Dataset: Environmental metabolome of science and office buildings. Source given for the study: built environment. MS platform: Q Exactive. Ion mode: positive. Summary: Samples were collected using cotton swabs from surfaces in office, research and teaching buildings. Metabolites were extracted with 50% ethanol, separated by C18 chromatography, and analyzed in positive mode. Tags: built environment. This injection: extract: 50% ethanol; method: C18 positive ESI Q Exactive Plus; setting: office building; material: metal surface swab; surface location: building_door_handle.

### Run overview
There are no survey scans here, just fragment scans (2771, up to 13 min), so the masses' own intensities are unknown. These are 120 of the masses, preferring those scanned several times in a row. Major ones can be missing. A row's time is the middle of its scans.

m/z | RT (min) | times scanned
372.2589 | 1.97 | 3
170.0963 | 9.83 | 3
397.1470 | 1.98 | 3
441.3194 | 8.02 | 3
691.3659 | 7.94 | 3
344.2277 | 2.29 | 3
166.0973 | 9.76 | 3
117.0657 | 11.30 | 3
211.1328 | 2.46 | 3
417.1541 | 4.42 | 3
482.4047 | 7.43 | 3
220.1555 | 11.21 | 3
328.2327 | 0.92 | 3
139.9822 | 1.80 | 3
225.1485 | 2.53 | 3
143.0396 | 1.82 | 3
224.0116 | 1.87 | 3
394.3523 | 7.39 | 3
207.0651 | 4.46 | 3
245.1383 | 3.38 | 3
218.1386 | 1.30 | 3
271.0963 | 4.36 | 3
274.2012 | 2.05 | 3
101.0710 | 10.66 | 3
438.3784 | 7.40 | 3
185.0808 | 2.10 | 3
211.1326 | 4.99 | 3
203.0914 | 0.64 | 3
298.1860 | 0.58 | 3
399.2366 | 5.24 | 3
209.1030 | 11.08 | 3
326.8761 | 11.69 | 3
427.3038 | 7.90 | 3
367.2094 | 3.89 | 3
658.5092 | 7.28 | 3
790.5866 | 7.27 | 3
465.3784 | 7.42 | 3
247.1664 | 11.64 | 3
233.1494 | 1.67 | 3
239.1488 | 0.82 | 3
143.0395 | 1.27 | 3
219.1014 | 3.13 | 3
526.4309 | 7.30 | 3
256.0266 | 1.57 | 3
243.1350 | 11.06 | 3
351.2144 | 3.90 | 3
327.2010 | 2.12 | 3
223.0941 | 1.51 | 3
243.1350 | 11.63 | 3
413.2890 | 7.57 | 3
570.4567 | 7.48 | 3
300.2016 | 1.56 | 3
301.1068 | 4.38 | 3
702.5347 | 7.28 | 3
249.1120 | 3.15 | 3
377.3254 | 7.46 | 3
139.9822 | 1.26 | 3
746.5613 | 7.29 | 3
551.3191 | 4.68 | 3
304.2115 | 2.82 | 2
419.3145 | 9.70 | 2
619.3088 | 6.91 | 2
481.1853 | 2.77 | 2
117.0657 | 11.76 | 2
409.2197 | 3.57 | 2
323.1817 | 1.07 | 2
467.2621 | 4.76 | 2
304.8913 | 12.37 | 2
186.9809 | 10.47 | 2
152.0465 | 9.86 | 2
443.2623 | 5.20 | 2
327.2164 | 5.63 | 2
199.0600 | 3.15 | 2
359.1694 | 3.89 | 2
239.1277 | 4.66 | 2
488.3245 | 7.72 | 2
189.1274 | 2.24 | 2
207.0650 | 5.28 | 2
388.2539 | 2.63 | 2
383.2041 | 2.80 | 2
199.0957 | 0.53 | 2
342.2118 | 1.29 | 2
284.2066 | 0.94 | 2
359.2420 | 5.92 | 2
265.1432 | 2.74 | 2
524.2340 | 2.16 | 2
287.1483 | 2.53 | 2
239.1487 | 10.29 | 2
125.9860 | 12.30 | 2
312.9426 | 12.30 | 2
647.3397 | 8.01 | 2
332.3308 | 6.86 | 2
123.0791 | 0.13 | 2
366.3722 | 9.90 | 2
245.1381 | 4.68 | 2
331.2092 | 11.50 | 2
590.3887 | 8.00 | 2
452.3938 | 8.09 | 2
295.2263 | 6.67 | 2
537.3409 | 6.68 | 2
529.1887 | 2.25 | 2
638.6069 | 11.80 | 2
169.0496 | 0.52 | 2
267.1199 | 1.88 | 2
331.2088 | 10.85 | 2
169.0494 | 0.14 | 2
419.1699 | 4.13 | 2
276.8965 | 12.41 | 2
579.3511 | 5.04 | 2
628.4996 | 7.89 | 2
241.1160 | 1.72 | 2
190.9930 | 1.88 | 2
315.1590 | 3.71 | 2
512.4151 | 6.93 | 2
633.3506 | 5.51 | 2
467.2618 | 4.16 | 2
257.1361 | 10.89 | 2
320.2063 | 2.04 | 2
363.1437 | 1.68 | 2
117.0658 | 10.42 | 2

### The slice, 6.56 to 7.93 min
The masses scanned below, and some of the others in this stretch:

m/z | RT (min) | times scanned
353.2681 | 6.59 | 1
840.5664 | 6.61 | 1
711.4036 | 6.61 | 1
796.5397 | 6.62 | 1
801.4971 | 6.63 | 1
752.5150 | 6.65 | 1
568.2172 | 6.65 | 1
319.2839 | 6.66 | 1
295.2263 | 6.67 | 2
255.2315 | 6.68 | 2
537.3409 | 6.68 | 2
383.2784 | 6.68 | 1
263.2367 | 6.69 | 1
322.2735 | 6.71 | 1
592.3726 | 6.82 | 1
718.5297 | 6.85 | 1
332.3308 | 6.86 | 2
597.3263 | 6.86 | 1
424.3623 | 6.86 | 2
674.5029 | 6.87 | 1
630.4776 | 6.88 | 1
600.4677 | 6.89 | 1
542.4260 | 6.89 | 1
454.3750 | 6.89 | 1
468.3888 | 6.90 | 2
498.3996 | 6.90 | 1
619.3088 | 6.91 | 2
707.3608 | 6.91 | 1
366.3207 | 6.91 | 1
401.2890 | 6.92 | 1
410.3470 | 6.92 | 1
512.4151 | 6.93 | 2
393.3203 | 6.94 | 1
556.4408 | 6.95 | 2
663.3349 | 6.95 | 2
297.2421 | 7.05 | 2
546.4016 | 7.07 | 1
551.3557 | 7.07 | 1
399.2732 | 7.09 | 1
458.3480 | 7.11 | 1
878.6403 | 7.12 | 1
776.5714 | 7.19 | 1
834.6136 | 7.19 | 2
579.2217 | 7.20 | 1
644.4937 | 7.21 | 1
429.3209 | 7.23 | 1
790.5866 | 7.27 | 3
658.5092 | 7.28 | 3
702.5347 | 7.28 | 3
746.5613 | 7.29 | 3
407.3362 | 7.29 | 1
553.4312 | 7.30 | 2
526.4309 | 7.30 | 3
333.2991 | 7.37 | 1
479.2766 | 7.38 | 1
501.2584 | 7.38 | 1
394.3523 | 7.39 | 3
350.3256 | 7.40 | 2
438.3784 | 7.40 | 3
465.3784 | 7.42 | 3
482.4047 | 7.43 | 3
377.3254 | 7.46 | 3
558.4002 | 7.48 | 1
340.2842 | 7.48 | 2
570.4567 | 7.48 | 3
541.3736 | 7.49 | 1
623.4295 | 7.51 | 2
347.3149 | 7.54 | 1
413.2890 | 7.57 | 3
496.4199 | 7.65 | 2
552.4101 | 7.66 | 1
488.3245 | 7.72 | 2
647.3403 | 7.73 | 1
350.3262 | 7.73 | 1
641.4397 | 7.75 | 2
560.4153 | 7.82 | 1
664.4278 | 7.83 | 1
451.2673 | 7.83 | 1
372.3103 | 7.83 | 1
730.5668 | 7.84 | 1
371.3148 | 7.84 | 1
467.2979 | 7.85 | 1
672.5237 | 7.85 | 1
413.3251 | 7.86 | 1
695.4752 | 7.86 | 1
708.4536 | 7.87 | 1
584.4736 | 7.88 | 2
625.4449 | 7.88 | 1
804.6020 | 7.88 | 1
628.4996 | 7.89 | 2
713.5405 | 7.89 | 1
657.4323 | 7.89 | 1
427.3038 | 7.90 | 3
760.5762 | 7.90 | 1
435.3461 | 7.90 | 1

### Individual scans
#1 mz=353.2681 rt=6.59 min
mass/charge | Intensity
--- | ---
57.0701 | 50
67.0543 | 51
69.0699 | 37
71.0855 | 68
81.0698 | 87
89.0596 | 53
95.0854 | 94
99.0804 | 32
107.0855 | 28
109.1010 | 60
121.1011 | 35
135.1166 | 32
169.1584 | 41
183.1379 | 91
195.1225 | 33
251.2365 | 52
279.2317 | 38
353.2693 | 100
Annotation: The ion is C21H37O4+.
Fragment ions: 57.0701 C4H9+ | 67.0543 C5H7+ | 69.0699 C5H9+ | 71.0855 C5H11+ | 81.0698 C6H9+ | 95.0854 C7H11+ | 99.0804 C6H11O+ | 107.0855 C8H11+ | 109.1010 C8H13+ | 121.1011 C9H13+ | 135.1166 C10H15+ | 169.1584 C11H21O+ | 183.1379 C11H19O2+ | 251.2365 C17H31O+ | 279.2317 C18H31O2+ loss of C3H6O2 | 353.2693 C21H37O4+ (precursor)

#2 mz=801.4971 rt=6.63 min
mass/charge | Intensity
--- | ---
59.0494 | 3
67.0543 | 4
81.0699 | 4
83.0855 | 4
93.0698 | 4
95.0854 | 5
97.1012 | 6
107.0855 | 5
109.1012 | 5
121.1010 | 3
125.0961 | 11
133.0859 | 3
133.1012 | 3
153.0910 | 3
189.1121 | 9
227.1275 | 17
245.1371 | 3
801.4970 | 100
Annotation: C40H74NaO14+; most likely C40H74O14 as [M+Na]+. No structure assigned. Class: Benzene and substituted derivatives. Another ion of the same compound would help confirm this.
Fragment ions: 59.0494 C3H7O+ | 67.0543 C5H7+ | 81.0699 C6H9+ | 83.0855 C6H11+ | 93.0698 C7H9+ | 95.0854 C7H11+ | 97.1012 C7H13+ | 107.0855 C8H11+ | 109.1012 C8H13+ | 121.1010 C9H13+ | 125.0961 C8H13O+ | 133.0859 C6H13O3+ | 133.1012 C10H13+ | 153.0910 C9H13O2+ | 189.1121 C9H17O4+ | 227.1275 C12H19O4+ | 801.4970 C40H74NaO14+ (precursor)

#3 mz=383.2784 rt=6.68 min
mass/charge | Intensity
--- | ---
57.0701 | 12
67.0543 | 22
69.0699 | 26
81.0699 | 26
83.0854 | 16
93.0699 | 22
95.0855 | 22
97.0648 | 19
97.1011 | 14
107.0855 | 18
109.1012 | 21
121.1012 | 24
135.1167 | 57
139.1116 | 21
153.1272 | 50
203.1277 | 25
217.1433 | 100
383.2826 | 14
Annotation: C22H39O5+; most likely C22H38O5 as [M+H]+. No structure assigned.
Fragment ions: 57.0701 C4H9+ | 67.0543 C5H7+ | 69.0699 C5H9+ | 81.0699 C6H9+ | 83.0854 C6H11+ | 93.0699 C7H9+ | 95.0855 C7H11+ | 97.0648 C6H9O+ | 97.1011 C7H13+ | 107.0855 C8H11+ | 109.1012 C8H13+ | 121.1012 C9H13+ | 135.1167 C10H15+ | 139.1116 C9H15O+ | 153.1272 C10H17O+ | 203.1277 C10H19O4+ | 217.1433 C11H21O4+ | 383.2826 C22H39O5+ (precursor)
Chance of each structure for C22H38O5 [M+H]+: C=CCCCCCCCCC(=O)OC(=O)CCCCCCCCCC(=O)O (in silico) (0.09) | 10-(3-formyloxy-3-oxopropyl)octadec-8-enoic acid, CCCCCCCCC(C=CCCCCCCC(=O)O)CCC(=O)OC=O (0.03) | something else (0.88)

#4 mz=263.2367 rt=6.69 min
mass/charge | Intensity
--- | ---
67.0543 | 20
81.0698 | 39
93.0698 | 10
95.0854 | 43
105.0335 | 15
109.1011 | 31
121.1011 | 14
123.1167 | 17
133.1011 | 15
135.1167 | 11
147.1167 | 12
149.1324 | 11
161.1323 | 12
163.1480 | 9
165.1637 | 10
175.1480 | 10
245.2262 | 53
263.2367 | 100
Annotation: The ion is C18H31O+. Class: Fatty Acyls.
Fragment ions: 67.0543 C5H7+ | 81.0698 C6H9+ | 93.0698 C7H9+ | 95.0854 C7H11+ | 109.1011 C8H13+ | 121.1011 C9H13+ | 123.1167 C9H15+ | 133.1011 C10H13+ | 135.1167 C10H15+ | 147.1167 C11H15+ | 149.1324 C11H17+ | 161.1323 C12H17+ | 163.1480 C12H19+ | 165.1637 C12H21+ loss of C6H10O | 175.1480 C13H19+ loss of C5H12O | 245.2262 C18H29+ loss of H2O | 263.2367 C18H31O+ (precursor)

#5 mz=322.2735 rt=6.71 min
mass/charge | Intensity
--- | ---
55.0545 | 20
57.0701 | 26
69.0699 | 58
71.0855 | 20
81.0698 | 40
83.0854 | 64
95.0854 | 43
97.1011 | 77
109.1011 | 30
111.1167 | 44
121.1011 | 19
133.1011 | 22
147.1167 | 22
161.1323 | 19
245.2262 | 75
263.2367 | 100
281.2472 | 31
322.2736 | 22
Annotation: The ion is C20H36NO2+.
Fragment ions: 55.0545 C4H7+ | 57.0701 C4H9+ | 69.0699 C5H9+ | 71.0855 C5H11+ | 81.0698 C6H9+ | 83.0854 C6H11+ | 95.0854 C7H11+ | 97.1011 C7H13+ | 109.1011 C8H13+ | 111.1167 C8H15+ | 121.1011 C9H13+ | 133.1011 C10H13+ | 147.1167 C11H15+ | 161.1323 C12H17+ | 245.2262 C18H29+ loss of C2H7NO2 | 263.2367 C18H31O+ loss of C2H5NO | 281.2472 C18H33O2+ loss of C2H3N | 322.2736 C20H36NO2+ (precursor)

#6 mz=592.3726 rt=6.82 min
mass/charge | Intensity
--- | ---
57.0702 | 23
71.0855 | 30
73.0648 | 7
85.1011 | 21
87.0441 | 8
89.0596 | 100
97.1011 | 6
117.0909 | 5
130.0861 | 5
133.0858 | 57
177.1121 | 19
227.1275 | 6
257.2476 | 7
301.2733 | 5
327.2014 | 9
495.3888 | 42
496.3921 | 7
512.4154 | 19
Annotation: [M+NH4]+ of C26H54O11S; a weak lead is CCCCCCCCCCCCOCCOCCOCCOCCOCCOCCOCCOS(=O)(=O)O or something close to it. Class: Organic sulfuric acids and derivatives.
Fragment ions: 57.0702 C4H9+ | 71.0855 C5H11+ | 73.0648 C4H9O+ | 85.1011 C6H13+ | 87.0441 C4H7O2+ | 89.0596 C4H9O2+ | 97.1011 C7H13+ | 117.0909 C6H13O2+ | 133.0858 C6H13O3+ | 177.1121 C8H17O4+ | 227.1275 C12H19O4+ | 257.2476 C16H33O2+ | 301.2733 C18H37O3+ | 327.2014 C14H31O8+ | 495.3888 C26H55O8+ loss of H3NO3S

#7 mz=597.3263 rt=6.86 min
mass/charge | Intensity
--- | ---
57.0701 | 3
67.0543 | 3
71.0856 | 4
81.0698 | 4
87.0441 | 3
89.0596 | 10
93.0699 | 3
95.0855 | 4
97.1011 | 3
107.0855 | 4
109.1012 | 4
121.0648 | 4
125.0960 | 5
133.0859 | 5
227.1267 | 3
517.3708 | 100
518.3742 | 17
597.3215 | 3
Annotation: Appears at about the same time as scan 6, and together they fit one molecule, C26H54O11S, as [M+NH4]+ there and [M+Na]+ here. From this scan alone: Losses from the precursor: SO3 to 517.3708. Fragments with one fitting formula: 89.0596 C4H9O2+.

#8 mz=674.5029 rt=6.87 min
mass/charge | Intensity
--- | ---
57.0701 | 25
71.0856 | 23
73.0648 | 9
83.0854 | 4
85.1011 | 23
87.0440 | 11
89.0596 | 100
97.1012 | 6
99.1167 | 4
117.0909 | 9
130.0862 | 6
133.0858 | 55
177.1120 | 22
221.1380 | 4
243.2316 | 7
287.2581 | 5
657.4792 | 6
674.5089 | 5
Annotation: [M+NH4]+ of C33H68O12; a weak lead is CCCCCCCCCCCOCCOCCOCCOCCOCCOCCOCCOCCOCCOCCOCCO or something close to it. Class: Organooxygen compounds.
Fragment ions: 57.0701 C4H9+ | 71.0856 C5H11+ | 73.0648 C4H9O+ | 83.0854 C6H11+ | 85.1011 C6H13+ | 87.0440 C4H7O2+ | 89.0596 C4H9O2+ | 97.1012 C7H13+ | 99.1167 C7H15+ | 117.0909 C6H13O2+ | 133.0858 C6H13O3+ | 177.1120 C8H17O4+ | 221.1380 C10H21O5+ | 243.2316 C15H31O2+ | 287.2581 C17H35O3+ | 657.4792 C33H69O12+ loss of NH3 | 674.5089 C33H72NO12+ (precursor)

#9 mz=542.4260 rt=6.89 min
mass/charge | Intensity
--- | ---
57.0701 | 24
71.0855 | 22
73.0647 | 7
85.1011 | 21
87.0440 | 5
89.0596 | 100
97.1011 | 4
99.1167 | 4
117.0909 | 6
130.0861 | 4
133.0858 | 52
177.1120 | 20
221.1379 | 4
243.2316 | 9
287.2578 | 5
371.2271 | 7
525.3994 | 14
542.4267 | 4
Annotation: [M+NH4]+ of C27H56O9; a weak lead is CCCCCCCCCCCOCCOCCOCCOCCOCCOCCOCCOCCO or something close to it. Class: Organooxygen compounds.
Fragment ions: 57.0701 C4H9+ | 71.0855 C5H11+ | 73.0647 C4H9O+ | 85.1011 C6H13+ | 87.0440 C4H7O2+ | 89.0596 C4H9O2+ | 99.1167 C7H15+ | 117.0909 C6H13O2+ | 133.0858 C6H13O3+ | 177.1120 C8H17O4+ | 221.1379 C10H21O5+ | 243.2316 C15H31O2+ | 287.2578 C17H35O3+ | 371.2271 C16H35O9+ | 525.3994 C27H57O9+ loss of NH3 | 542.4267 C27H60NO9+ (precursor)

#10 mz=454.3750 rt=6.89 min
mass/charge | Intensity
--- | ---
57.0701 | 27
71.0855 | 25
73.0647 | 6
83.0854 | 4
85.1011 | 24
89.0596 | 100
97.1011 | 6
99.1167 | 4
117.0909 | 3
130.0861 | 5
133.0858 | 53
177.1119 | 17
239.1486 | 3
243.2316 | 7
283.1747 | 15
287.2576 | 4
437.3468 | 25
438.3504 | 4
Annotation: [M+NH4]+ of C23H48O7; a weak lead is CCCCCCCCCCCOCCOCCOCCOCCOCCOCCO or something close to it. Class: Organooxygen compounds.
Fragment ions: 57.0701 C4H9+ | 71.0855 C5H11+ | 73.0647 C4H9O+ | 85.1011 C6H13+ | 89.0596 C4H9O2+ | 97.1011 C7H13+ | 99.1167 C7H15+ | 133.0858 C6H13O3+ | 177.1119 C8H17O4+ | 243.2316 C15H31O2+ | 283.1747 C12H27O7+ | 437.3468 C23H49O7+ loss of NH3

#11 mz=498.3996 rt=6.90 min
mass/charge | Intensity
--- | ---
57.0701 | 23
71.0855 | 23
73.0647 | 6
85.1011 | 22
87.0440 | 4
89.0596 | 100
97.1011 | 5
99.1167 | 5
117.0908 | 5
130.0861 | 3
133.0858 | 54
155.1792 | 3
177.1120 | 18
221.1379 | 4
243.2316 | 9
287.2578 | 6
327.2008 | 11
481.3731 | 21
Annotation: [M+NH4]+ of C25H52O8; a weak lead is CCCCCCCCCCCOCCOCCOCCOCCOCCOCCOCCO or something close to it. Class: Organooxygen compounds.
Fragment ions: 57.0701 C4H9+ | 71.0855 C5H11+ | 73.0647 C4H9O+ | 85.1011 C6H13+ | 89.0596 C4H9O2+ | 97.1011 C7H13+ | 99.1167 C7H15+ | 117.0908 C6H13O2+ | 133.0858 C6H13O3+ | 177.1120 C8H17O4+ | 243.2316 C15H31O2+ | 327.2008 C14H31O8+ | 481.3731 C25H53O8+ loss of NH3

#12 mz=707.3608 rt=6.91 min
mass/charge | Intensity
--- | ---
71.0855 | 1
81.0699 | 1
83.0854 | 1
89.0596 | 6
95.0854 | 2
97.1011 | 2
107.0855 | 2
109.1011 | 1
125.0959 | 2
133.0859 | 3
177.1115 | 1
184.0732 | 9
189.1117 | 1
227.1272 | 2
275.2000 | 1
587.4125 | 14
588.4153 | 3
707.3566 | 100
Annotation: Fragments with one fitting formula: 133.0859 C6H13O3+, 125.0959 C8H13O+, 109.1011 C8H13+, 107.0855 C8H11+, 97.1011 C7H13+, 95.0854 C7H11+, 89.0596 C4H9O2+, 83.0854 C6H11+, 81.0699 C6H9+, 71.0855 C5H11+. Commonly read as 133.0859 (polyethylene glycol unit), 89.0596 (polyethylene glycol unit), though other structures fit.

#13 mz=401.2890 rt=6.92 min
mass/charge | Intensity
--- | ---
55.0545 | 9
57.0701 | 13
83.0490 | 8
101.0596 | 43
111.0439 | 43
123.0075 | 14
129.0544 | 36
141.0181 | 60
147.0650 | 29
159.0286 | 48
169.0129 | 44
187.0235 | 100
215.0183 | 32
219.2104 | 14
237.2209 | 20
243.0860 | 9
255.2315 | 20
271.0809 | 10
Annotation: C22H41O6+; most likely C22H40O6 as [M+H]+. No structure assigned. Class: Fatty Acyls. A better scan would help confirm this.
Fragment ions: 55.0545 C4H7+ | 57.0701 C4H9+ | 83.0490 C5H7O+ | 101.0596 C5H9O2+ | 111.0439 C6H7O2+ | 129.0544 C6H9O3+ | 141.0181 C6H5O4+ | 147.0650 C6H11O4+ | 159.0286 C6H7O5+ | 219.2104 C16H27+ | 237.2209 C16H29O+ | 255.2315 C16H31O2+

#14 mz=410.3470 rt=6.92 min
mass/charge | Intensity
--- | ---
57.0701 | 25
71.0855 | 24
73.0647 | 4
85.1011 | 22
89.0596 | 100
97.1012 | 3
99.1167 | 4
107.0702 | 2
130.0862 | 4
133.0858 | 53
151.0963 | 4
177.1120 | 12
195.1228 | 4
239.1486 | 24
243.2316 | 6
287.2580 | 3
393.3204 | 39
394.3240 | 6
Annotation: [M+NH4]+ of C21H44O6; a weak lead is 2-[2-[2-[2-(2-undecoxyethoxy)ethoxy]ethoxy]ethoxy]ethanol, CCCCCCCCCCCOCCOCCOCCOCCOCCO or something close to it. Class: Organooxygen compounds.
Fragment ions: 57.0701 C4H9+ | 71.0855 C5H11+ | 85.1011 C6H13+ | 99.1167 C7H15+ | 151.0963 C6H15O4+ | 239.1486 C10H23O6+ | 393.3204 C21H45O6+ loss of NH3

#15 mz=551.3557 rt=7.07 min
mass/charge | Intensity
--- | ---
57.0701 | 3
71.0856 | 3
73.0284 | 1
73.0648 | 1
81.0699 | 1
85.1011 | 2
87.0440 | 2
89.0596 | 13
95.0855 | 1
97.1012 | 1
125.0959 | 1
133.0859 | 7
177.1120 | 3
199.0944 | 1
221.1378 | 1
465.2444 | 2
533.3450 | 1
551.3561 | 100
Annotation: C29H52NaO8+; most likely C29H52O8 as [M+Na]+. No structure assigned.
Fragment ions: 57.0701 C4H9+ | 71.0856 C5H11+ | 73.0284 C3H5O2+ | 73.0648 C4H9O+ | 81.0699 C6H9+ | 85.1011 C6H13+ | 87.0440 C4H7O2+ | 95.0855 C7H11+ | 97.1012 C7H13+ | 125.0959 C8H13O+ | 199.0944 C8H16NaO4+ | 465.2444 C23H38NaO8+ loss of C6H14 | 533.3450 C29H50NaO7+ loss of H2O | 551.3561 C29H52NaO8+ (precursor)
Chance of each structure for C29H52O8 [M+Na]+: CCCCCCC(C)(C)c1ccc(OCCOCCOCCOCCOCCOCCOCCO)cc1 (0.36) | CCCCCCCCCc1ccc(OCCOCCOCCOCCOCCOCCOCCO)cc1 (0.05) | something else (0.59)

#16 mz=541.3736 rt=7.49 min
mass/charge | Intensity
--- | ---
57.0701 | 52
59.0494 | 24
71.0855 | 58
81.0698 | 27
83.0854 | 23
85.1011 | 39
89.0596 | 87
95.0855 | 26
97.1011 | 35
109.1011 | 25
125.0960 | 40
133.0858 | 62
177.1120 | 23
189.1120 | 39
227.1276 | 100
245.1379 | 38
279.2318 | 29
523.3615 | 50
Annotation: C30H53O8+; most likely C30H52O8 as [M+H]+. No structure assigned. Another ion of the same compound would help confirm this.
Fragment ions: 57.0701 C4H9+ | 59.0494 C3H7O+ | 71.0855 C5H11+ | 81.0698 C6H9+ | 83.0854 C6H11+ | 85.1011 C6H13+ | 95.0855 C7H11+ | 97.1011 C7H13+ | 109.1011 C8H13+ | 125.0960 C8H13O+ | 189.1120 C9H17O4+ | 227.1276 C12H19O4+ | 245.1379 C12H21O5+ | 279.2318 C18H31O2+ | 523.3615 C30H51O7+ loss of H2O

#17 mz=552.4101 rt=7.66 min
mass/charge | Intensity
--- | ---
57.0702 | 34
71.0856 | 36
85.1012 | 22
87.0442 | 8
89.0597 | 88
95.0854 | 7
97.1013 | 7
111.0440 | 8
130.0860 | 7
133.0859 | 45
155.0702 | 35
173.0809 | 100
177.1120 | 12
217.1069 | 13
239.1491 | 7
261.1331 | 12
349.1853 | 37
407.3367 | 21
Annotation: C28H58NO9+; most likely C28H54O9 as [M+NH4]+. No structure assigned. Class: Fatty Acyls.
Fragment ions: 57.0702 C4H9+ | 71.0856 C5H11+ | 85.1012 C6H13+ | 87.0442 C4H7O2+ | 89.0597 C4H9O2+ | 95.0854 C7H11+ | 97.1013 C7H13+ | 111.0440 C6H7O2+ | 133.0859 C6H13O3+ | 155.0702 C8H11O3+ | 173.0809 C8H13O4+ | 177.1120 C8H17O4+ | 217.1069 C10H17O5+ | 239.1491 C10H23O6+ | 261.1331 C12H21O6+ | 407.3367 C22H47O6+
Chance of each structure for C28H54O9 [M+NH4]+: CCCCCCCCCCCCOCCOCCOCCOCCOCCOC(=O)CCCCC(=O)O (0.49) | something else (0.51)

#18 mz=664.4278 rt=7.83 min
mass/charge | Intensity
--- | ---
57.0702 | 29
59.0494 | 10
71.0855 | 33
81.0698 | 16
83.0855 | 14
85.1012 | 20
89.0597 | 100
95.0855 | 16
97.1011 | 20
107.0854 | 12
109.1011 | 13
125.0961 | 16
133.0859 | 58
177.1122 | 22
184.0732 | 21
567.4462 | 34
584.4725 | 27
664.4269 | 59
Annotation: C30H66NO12S+; most likely C30H62O12S as [M+NH4]+. No structure assigned.
Fragment ions: 57.0702 C4H9+ | 59.0494 C3H7O+ | 71.0855 C5H11+ | 81.0698 C6H9+ | 83.0855 C6H11+ | 85.1012 C6H13+ | 89.0597 C4H9O2+ | 95.0855 C7H11+ | 97.1011 C7H13+ | 107.0854 C8H11+ | 109.1011 C8H13+ | 125.0961 C8H13O+ | 133.0859 C6H13O3+ | 177.1122 C8H17O4+ | 567.4462 C30H63O9+ loss of H3NO3S | 664.4269 C30H66NO12S+ (precursor)
Chance of each structure for C30H62O12S [M+NH4]+: CCCCCCCCCCCCCCOCCOCCOCCOCCOCCOCCOCCOCCOS(=O)(=O)O (0.44) | something else (0.56)

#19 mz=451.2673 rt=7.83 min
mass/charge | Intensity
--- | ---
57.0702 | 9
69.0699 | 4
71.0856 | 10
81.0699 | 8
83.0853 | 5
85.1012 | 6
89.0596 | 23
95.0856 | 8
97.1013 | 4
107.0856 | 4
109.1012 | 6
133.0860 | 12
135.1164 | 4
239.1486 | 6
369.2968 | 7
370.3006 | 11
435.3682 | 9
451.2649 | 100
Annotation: Ion formula probably C23H40NaO7+. Another ion of the same compound would help confirm this.
Fragment ions: 57.0702 C4H9+ | 69.0699 C5H9+ | 71.0856 C5H11+ | 81.0699 C6H9+ | 83.0853 C6H11+ | 85.1012 C6H13+ | 89.0596 C4H9O2+ | 95.0856 C7H11+ | 97.1013 C7H13+ | 107.0856 C8H11+ | 109.1012 C8H13+ | 133.0860 C6H13O3+ | 135.1164 C10H15+ | 239.1486 C10H23O6+ | 451.2649 C23H40NaO7+ (precursor)

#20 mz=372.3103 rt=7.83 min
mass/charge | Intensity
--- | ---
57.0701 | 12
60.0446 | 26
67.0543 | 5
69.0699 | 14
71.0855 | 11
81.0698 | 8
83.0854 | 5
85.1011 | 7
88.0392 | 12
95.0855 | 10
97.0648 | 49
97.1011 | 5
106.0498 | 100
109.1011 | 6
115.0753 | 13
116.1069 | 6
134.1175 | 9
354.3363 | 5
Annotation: Formula C21H41NO4, ion [M+H]+. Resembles Ser-C18:0 (C(CCCCC)CCCCCCCCCCCC(=O)NC(CO)C(=O)O) but not peak for peak; possibly an isomer. Chain isomers are possible.
Fragment ions: 57.0701 C4H9+ | 60.0446 C2H6NO+ | 67.0543 C5H7+ | 71.0855 C5H11+ | 81.0698 C6H9+ | 85.1011 C6H13+ | 88.0392 C3H6NO2+ | 95.0855 C7H11+ | 106.0498 C3H8NO3+ | 109.1011 C8H13+

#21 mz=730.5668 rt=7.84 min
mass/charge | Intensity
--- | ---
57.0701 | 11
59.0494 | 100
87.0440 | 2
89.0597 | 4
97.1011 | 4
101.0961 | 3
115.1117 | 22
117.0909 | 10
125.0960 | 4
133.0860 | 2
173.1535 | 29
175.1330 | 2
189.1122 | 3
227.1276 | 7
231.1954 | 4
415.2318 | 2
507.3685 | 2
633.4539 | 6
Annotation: C37H80NO12+; most likely C37H76O12 as [M+NH4]+. No structure assigned. Class: Organooxygen compounds.
Fragment ions: 57.0701 C4H9+ | 59.0494 C3H7O+ | 89.0597 C4H9O2+ | 115.1117 C7H15O+ | 117.0909 C6H13O2+ | 173.1535 C10H21O2+ | 227.1276 C12H19O4+
Chance of each structure for C37H76O12 [M+NH4]+: CCCCOCC(C)OCC(C)OCC(C)OCC(C)OCC(C)OCC(C)OCC(C)OCC(C)OCC(C)OCC(C)OCC(C)O (0.20) | CCCCOC(C)COC(C)COC(C)COC(C)COC(C)COC(C)COC(C)COC(C)COC(C)COC(C)COC(C)CO (0.11) | something else (0.69)

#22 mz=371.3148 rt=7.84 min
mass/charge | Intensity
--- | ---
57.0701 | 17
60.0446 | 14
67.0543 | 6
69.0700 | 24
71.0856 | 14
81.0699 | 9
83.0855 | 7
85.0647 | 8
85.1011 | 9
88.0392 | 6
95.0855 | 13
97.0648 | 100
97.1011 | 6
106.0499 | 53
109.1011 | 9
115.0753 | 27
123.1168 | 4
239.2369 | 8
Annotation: C22H43O4+; most likely C22H42O4 as [M+H]+. No structure assigned.
Fragment ions: 57.0701 C4H9+ | 67.0543 C5H7+ | 69.0700 C5H9+ | 71.0856 C5H11+ | 81.0699 C6H9+ | 83.0855 C6H11+ | 85.0647 C5H9O+ | 85.1011 C6H13+ | 95.0855 C7H11+ | 97.0648 C6H9O+ | 97.1011 C7H13+ | 109.1011 C8H13+ | 115.0753 C6H11O2+ | 239.2369 C16H31O+

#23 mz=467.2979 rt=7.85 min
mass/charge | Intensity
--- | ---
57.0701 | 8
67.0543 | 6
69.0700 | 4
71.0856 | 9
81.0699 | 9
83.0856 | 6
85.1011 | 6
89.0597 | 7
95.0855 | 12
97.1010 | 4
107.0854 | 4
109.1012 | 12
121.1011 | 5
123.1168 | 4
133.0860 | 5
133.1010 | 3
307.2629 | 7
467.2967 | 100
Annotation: Ion formula probably C24H44NaO7+.
Fragment ions: 57.0701 C4H9+ | 67.0543 C5H7+ | 69.0700 C5H9+ | 71.0856 C5H11+ | 81.0699 C6H9+ | 83.0856 C6H11+ | 85.1011 C6H13+ | 95.0855 C7H11+ | 97.1010 C7H13+ | 107.0854 C8H11+ | 109.1012 C8H13+ | 121.1011 C9H13+ | 123.1168 C9H15+ | 133.1010 C10H13+ | 307.2629 C20H35O2+ | 467.2967 C24H44NaO7+ (precursor)

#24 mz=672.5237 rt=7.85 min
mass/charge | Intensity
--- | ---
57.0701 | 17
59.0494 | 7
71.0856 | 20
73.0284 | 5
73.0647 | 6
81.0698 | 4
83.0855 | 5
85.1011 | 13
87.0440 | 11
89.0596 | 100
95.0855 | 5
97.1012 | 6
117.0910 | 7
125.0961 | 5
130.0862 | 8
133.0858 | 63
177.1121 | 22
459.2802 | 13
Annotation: [M+NH4]+ of C34H70O11; a weak lead is CCCCCCCCCCCCCCOCCOCCOCCOCCOCCOCCOCCOCCOCCOCCO or something close to it. Class: Organooxygen compounds.
Fragment ions: 57.0701 C4H9+ | 59.0494 C3H7O+ | 71.0856 C5H11+ | 73.0284 C3H5O2+ | 73.0647 C4H9O+ | 81.0698 C6H9+ | 83.0855 C6H11+ | 85.1011 C6H13+ | 87.0440 C4H7O2+ | 89.0596 C4H9O2+ | 95.0855 C7H11+ | 97.1012 C7H13+ | 117.0910 C6H13O2+ | 125.0961 C8H13O+ | 133.0858 C6H13O3+ | 177.1121 C8H17O4+ | 459.2802 C20H43O11+

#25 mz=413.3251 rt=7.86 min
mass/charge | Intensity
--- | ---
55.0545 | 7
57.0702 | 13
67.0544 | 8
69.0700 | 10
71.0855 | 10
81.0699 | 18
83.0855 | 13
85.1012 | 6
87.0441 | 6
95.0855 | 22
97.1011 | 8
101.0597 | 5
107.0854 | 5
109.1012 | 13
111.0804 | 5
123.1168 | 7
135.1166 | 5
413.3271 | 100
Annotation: Ion formula probably C24H45O5+. Another ion of the same compound would help confirm this.
Fragment ions: 55.0545 C4H7+ | 57.0702 C4H9+ | 67.0544 C5H7+ | 69.0700 C5H9+ | 71.0855 C5H11+ | 81.0699 C6H9+ | 83.0855 C6H11+ | 85.1012 C6H13+ | 87.0441 C4H7O2+ | 95.0855 C7H11+ | 97.1011 C7H13+ | 101.0597 C5H9O2+ | 107.0854 C8H11+ | 109.1012 C8H13+ | 111.0804 C7H11O+ | 123.1168 C9H15+ | 135.1166 C10H15+ | 413.3271 C24H45O5+ (precursor)

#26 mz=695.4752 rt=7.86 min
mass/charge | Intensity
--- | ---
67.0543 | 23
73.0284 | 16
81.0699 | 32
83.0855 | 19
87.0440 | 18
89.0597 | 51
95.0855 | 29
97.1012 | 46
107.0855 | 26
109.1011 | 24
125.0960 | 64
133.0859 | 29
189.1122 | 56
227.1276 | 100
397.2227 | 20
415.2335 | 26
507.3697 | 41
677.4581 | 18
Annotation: Fragments with one fitting formula: 133.0859 C6H13O3+, 125.0960 C8H13O+, 109.1011 C8H13+, 107.0855 C8H11+, 97.1012 C7H13+, 95.0855 C7H11+, 89.0597 C4H9O2+, 87.0440 C4H7O2+, 83.0855 C6H11+, 81.0699 C6H9+, 73.0284 C3H5O2+, 67.0543 C5H7+. Commonly read as 133.0859 (polyethylene glycol unit), 89.0597 (polyethylene glycol unit), though other structures fit.

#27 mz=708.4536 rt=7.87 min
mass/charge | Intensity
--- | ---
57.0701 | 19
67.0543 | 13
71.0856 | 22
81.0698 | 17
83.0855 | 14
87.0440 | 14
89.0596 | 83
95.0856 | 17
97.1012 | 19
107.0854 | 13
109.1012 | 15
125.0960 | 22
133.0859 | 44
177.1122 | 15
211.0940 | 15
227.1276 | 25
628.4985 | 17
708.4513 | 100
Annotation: Ranked ion formulas (unconfirmed): C35H66NO13+ 0.26. Losses from the precursor: SO3 to 628.4985. Fragments with one fitting formula: 133.0859 C6H13O3+, 125.0960 C8H13O+, 109.1012 C8H13+, 107.0854 C8H11+, 97.1012 C7H13+, 95.0856 C7H11+, 89.0596 C4H9O2+, 87.0440 C4H7O2+, 83.0855 C6H11+, 81.0698 C6H9+, 71.0856 C5H11+, 67.0543 C5H7+, 57.0701 C4H9+. Commonly read as 133.0859 (polyethylene glycol unit), 89.0596 (polyethylene glycol unit), though other structures fit.

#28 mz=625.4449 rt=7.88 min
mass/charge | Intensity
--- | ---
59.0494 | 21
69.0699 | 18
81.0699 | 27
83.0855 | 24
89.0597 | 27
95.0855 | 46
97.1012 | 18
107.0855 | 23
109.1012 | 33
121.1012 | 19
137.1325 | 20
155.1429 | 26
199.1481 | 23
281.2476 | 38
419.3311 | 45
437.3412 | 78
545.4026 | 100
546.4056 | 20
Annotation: The ion is C39H61O6+.
Fragment ions: 59.0494 C3H7O+ | 69.0699 C5H9+ | 81.0699 C6H9+ | 83.0855 C6H11+ | 95.0855 C7H11+ | 97.1012 C7H13+ | 107.0855 C8H11+ | 109.1012 C8H13+ | 121.1012 C9H13+ | 137.1325 C10H17+ | 155.1429 C10H19O+ | 199.1481 C15H19+ | 281.2476 C18H33O2+ | 419.3311 C30H43O+ | 437.3412 C30H45O2+

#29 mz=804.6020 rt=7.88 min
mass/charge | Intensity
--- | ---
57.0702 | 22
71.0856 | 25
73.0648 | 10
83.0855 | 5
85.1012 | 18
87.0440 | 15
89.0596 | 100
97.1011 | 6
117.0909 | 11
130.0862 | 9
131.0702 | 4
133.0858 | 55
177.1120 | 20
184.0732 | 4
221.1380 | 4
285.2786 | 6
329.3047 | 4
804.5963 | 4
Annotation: [M+NH4]+ of C40H82O14; a weak lead is CCCCCCCCCCCCCCOCCOCCOCCOCCOCCOCCOCCOCCOCCOCCOCCOCCOCCO or something close to it. Class: Organooxygen compounds.
Fragment ions: 57.0702 C4H9+ | 71.0856 C5H11+ | 73.0648 C4H9O+ | 83.0855 C6H11+ | 85.1012 C6H13+ | 87.0440 C4H7O2+ | 89.0596 C4H9O2+ | 97.1011 C7H13+ | 117.0909 C6H13O2+ | 133.0858 C6H13O3+ | 177.1120 C8H17O4+ | 221.1380 C10H21O5+ | 285.2786 C18H37O2+ | 329.3047 C20H41O3+ | 804.5963 C40H86NO14+ (precursor)

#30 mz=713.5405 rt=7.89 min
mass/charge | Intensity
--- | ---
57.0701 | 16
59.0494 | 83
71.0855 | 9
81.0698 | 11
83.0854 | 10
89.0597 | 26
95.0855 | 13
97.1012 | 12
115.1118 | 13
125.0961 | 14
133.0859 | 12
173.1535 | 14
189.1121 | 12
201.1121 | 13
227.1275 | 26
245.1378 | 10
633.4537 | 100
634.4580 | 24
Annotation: Comes out with scan 21, and together they fit one molecule, C37H76O12, as [M+NH4]+ there and [M+H]+ here. So this ion is probably C37H77O12+.
Fragment ions: 57.0701 C4H9+ | 59.0494 C3H7O+ | 71.0855 C5H11+ | 81.0698 C6H9+ | 83.0854 C6H11+ | 89.0597 C4H9O2+ | 95.0855 C7H11+ | 97.1012 C7H13+ | 115.1118 C7H15O+ | 125.0961 C8H13O+ | 133.0859 C6H13O3+ | 173.1535 C10H21O2+ | 189.1121 C9H17O4+ | 201.1121 C10H17O4+ | 227.1275 C12H19O4+ | 245.1378 C12H21O5+
Chance of each structure for C37H76O12 [M+H]+: CCCCOCC(C)OCC(C)OCC(C)OCC(C)OCC(C)OCC(C)OCC(C)OCC(C)OCC(C)OCC(C)OCC(C)O (0.14) | CCCCOC(C)COC(C)COC(C)COC(C)COC(C)COC(C)COC(C)COC(C)COC(C)COC(C)COC(C)CO (0.04) | something else (0.82)

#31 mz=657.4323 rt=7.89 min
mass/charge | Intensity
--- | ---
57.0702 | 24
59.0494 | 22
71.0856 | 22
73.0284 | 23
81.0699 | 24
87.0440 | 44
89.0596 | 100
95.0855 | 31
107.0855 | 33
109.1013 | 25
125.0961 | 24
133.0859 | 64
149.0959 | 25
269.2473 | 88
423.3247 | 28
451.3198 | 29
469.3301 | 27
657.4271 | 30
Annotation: Ranked ion formulas (unconfirmed): C37H62NaO8+ 0.10. Fragments with one fitting formula: 149.0959 C10H13O+, 133.0859 C6H13O3+, 125.0961 C8H13O+, 109.1013 C8H13+, 107.0855 C8H11+, 95.0855 C7H11+, 89.0596 C4H9O2+, 87.0440 C4H7O2+, 81.0699 C6H9+, 73.0284 C3H5O2+, 71.0856 C5H11+, 59.0494 C3H7O+, 57.0702 C4H9+. Commonly read as 133.0859 (polyethylene glycol unit), 89.0596 (polyethylene glycol unit), though other structures fit.

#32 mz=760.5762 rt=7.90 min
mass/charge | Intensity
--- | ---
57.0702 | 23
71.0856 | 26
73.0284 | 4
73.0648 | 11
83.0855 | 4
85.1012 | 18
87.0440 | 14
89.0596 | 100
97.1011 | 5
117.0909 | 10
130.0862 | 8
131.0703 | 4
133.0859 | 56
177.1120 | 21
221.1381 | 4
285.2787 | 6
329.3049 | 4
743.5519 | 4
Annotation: [M+NH4]+ of C38H78O13; a weak lead is CCCCCCCCCCCCCCOCCOCCOCCOCCOCCOCCOCCOCCOCCOCCOCCOCCO or something close to it. Class: Organooxygen compounds.
Fragment ions: 57.0702 C4H9+ | 71.0856 C5H11+ | 73.0648 C4H9O+ | 83.0855 C6H11+ | 85.1012 C6H13+ | 87.0440 C4H7O2+ | 89.0596 C4H9O2+ | 97.1011 C7H13+ | 117.0909 C6H13O2+ | 133.0859 C6H13O3+ | 177.1120 C8H17O4+ | 285.2787 C18H37O2+

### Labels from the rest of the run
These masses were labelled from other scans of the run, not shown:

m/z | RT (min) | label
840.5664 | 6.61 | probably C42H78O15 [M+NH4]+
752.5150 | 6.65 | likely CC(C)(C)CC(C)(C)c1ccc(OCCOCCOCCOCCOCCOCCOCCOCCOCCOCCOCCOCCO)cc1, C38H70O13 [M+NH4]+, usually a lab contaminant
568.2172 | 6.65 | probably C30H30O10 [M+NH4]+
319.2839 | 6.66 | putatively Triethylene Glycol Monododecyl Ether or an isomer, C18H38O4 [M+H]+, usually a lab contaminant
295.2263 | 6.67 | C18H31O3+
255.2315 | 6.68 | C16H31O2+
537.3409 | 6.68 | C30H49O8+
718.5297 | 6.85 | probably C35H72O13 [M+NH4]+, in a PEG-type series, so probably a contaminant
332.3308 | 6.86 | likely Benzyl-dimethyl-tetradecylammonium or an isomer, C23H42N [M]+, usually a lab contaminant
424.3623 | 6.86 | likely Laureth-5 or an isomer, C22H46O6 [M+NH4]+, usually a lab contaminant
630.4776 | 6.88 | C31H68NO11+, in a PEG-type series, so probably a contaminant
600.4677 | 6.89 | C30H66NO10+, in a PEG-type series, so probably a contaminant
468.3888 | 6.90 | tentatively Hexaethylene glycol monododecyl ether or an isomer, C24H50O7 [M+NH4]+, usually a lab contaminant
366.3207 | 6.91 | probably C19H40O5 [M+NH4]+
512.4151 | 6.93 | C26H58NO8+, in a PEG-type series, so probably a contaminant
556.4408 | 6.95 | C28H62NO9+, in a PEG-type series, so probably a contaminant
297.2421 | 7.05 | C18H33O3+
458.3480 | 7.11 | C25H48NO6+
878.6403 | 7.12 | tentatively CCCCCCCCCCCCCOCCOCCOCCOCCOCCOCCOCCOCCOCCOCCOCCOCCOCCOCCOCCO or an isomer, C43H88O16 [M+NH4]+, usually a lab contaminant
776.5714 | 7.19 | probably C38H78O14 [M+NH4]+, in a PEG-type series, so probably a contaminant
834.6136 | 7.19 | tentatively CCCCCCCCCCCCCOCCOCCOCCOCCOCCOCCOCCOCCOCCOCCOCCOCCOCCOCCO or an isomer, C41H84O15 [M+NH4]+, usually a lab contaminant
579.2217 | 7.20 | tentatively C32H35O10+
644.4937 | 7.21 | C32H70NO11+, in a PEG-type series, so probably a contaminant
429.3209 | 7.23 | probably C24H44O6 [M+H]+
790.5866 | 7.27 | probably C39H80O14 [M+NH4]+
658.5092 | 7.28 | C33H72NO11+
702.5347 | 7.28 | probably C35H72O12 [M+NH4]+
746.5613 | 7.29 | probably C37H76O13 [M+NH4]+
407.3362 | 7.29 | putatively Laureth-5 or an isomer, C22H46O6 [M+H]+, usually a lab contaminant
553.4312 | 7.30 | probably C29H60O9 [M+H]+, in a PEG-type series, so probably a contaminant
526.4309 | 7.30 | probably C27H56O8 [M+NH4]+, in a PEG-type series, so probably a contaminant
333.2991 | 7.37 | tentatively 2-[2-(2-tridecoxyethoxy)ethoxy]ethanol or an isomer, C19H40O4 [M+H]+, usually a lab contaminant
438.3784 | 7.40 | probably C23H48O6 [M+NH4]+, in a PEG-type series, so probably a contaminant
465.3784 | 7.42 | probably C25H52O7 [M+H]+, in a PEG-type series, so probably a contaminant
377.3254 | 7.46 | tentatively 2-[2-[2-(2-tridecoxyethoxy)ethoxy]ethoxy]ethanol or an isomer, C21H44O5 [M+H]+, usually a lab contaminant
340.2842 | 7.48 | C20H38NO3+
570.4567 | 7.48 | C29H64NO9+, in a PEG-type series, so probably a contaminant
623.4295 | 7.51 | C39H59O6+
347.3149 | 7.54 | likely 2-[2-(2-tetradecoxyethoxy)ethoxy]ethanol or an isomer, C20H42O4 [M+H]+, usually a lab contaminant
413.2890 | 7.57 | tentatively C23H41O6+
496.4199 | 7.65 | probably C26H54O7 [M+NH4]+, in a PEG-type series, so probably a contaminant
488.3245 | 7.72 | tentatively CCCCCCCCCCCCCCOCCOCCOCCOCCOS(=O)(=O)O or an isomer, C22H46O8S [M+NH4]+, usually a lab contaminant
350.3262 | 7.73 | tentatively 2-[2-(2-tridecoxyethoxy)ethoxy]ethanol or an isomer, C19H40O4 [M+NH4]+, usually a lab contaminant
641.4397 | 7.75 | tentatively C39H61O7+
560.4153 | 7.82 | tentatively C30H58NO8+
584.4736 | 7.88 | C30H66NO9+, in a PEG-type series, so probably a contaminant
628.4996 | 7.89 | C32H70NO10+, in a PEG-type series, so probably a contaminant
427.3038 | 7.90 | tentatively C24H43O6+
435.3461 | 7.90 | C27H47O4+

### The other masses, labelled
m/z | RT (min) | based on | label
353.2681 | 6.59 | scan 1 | C21H37O4+
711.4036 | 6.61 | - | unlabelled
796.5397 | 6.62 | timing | probably [M+NH4]+ of the molecule that gives 801.4971 (C40H74O14)
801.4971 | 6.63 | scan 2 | probably C40H74O14 [M+Na]+
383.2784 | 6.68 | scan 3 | probably C22H38O5 [M+H]+
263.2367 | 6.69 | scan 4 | C18H31O+
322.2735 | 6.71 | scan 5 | C20H36NO2+
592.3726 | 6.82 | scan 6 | tentatively CCCCCCCCCCCCOCCOCCOCCOCCOCCOCCOCCOS(=O)(=O)O or an isomer, C26H54O11S [M+NH4]+, usually a lab contaminant
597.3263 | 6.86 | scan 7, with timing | probably [M+Na]+ of the molecule that gives 592.3726 (tentatively CCCCCCCCCCCCOCCOCCOCCOCCOCCOCCOCCOS(=O)(=O)O or an isomer), usually a lab contaminant
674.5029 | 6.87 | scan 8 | tentatively CCCCCCCCCCCOCCOCCOCCOCCOCCOCCOCCOCCOCCOCCOCCO or an isomer, C33H68O12 [M+NH4]+, usually a lab contaminant
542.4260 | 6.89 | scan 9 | tentatively CCCCCCCCCCCOCCOCCOCCOCCOCCOCCOCCOCCO or an isomer, C27H56O9 [M+NH4]+, usually a lab contaminant
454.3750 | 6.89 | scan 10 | tentatively CCCCCCCCCCCOCCOCCOCCOCCOCCOCCO or an isomer, C23H48O7 [M+NH4]+, usually a lab contaminant
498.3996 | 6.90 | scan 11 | tentatively CCCCCCCCCCCOCCOCCOCCOCCOCCOCCOCCO or an isomer, C25H52O8 [M+NH4]+, usually a lab contaminant
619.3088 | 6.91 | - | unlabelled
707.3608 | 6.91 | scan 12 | unlabelled
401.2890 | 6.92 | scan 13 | probably C22H40O6 [M+H]+
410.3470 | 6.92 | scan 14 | tentatively 2-[2-[2-[2-(2-undecoxyethoxy)ethoxy]ethoxy]ethoxy]ethanol or an isomer, C21H44O6 [M+NH4]+, usually a lab contaminant
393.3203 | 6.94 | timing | probably [M+H]+ of the molecule that gives 410.3470 (C21H44O6), usually a lab contaminant
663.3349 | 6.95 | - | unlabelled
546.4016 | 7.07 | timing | probably [M+NH4]+ of the molecule that gives 551.3557 (C29H52O8), in a PEG-type series, so probably a contaminant
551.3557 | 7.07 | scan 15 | probably C29H52O8 [M+Na]+, in a PEG-type series, so probably a contaminant
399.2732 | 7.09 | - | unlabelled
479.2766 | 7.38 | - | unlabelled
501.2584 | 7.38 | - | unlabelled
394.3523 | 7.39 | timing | probably [M+NH4]+ of the molecule that gives 377.3254 (C21H44O5), usually a lab contaminant
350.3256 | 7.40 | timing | probably [M+NH4]+ of the molecule that gives 333.2991 (tentatively 2-[2-(2-tridecoxyethoxy)ethoxy]ethanol or an isomer), usually a lab contaminant
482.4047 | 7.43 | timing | probably [M+NH4]+ of the molecule that gives 465.3784 (C25H52O7), in a PEG-type series, so probably a contaminant
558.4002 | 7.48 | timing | probably [M+NH4]+ of the molecule that gives 541.3736 (C30H52O8)
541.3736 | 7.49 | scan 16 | probably C30H52O8 [M+H]+
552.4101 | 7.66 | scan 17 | probably C28H54O9 [M+NH4]+
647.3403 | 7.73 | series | probably an ethoxylated polymer, in a series 44.026 Da apart in neutral mass
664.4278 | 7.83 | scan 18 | probably C30H62O12S [M+NH4]+
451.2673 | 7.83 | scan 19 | tentatively C23H40NaO7+
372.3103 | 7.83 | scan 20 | tentatively Ser-C18:0 or an isomer, C21H41NO4 [M+H]+
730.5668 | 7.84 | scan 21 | probably C37H76O12 [M+NH4]+, in a PEG-type series, so probably a contaminant
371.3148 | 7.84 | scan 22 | probably C22H42O4 [M+H]+
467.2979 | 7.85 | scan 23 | tentatively C24H44NaO7+
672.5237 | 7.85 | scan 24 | tentatively CCCCCCCCCCCCCCOCCOCCOCCOCCOCCOCCOCCOCCOCCOCCO or an isomer, C34H70O11 [M+NH4]+, usually a lab contaminant
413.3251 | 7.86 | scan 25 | tentatively C24H45O5+
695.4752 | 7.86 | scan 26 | unlabelled
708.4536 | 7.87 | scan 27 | unlabelled
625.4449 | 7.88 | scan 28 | C39H61O6+
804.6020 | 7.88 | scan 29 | tentatively CCCCCCCCCCCCCCOCCOCCOCCOCCOCCOCCOCCOCCOCCOCCOCCOCCOCCO or an isomer, C40H82O14 [M+NH4]+, usually a lab contaminant
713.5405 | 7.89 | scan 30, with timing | probably [M+H]+ of the molecule that gives 730.5668 (C37H76O12), in a PEG-type series, so probably a contaminant
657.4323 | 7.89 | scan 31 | unlabelled
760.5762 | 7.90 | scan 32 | tentatively CCCCCCCCCCCCCCOCCOCCOCCOCCOCCOCCOCCOCCOCCOCCOCCOCCO or an isomer, C38H78O13 [M+NH4]+, usually a lab contaminant

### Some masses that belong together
- At 6.63 min, 2 masses probably come from one molecule, C40H74O14: 801.4971 [M+Na]+ and 796.5397 [M+NH4]+.
- At 6.82 min, 2 masses probably come from one molecule, tentatively CCCCCCCCCCCCOCCOCCOCCOCCOCCOCCOCCOS(=O)(=O)O or an isomer (C26H54O11S), usually a lab contaminant: 592.3726 [M+NH4]+ and 597.3263 [M+Na]+.
- At 6.92 min, 2 masses probably come from one molecule, tentatively 2-[2-[2-[2-(2-undecoxyethoxy)ethoxy]ethoxy]ethoxy]ethanol or an isomer (C21H44O6), usually a lab contaminant: 410.3470 [M+NH4]+ and 393.3203 [M+H]+.
- At 7.07 min, 2 masses probably come from one molecule, C29H52O8, in a PEG-type series, so probably a contaminant: 551.3557 [M+Na]+ and 546.4016 [M+NH4]+.
- At 7.37 min, 2 masses probably come from one molecule, tentatively 2-[2-(2-tridecoxyethoxy)ethoxy]ethanol or an isomer (C19H40O4), usually a lab contaminant: 333.2991 [M+H]+ and 350.3256 [M+NH4]+.
- At 7.42 min, 2 masses probably come from one molecule, C25H52O7, in a PEG-type series, so probably a contaminant: 465.3784 [M+H]+ and 482.4047 [M+NH4]+.
- At 7.46 min, 2 masses probably come from one molecule, tentatively 2-[2-[2-(2-tridecoxyethoxy)ethoxy]ethoxy]ethanol or an isomer (C21H44O5), usually a lab contaminant: 377.3254 [M+H]+ and 394.3523 [M+NH4]+.
- At 7.49 min, 2 masses probably come from one molecule, C30H52O8: 541.3736 [M+H]+ and 558.4002 [M+NH4]+.
- At 7.84 min, 2 masses probably come from one molecule, C37H76O12, in a PEG-type series, so probably a contaminant: 730.5668 [M+NH4]+ and 713.5405 [M+H]+.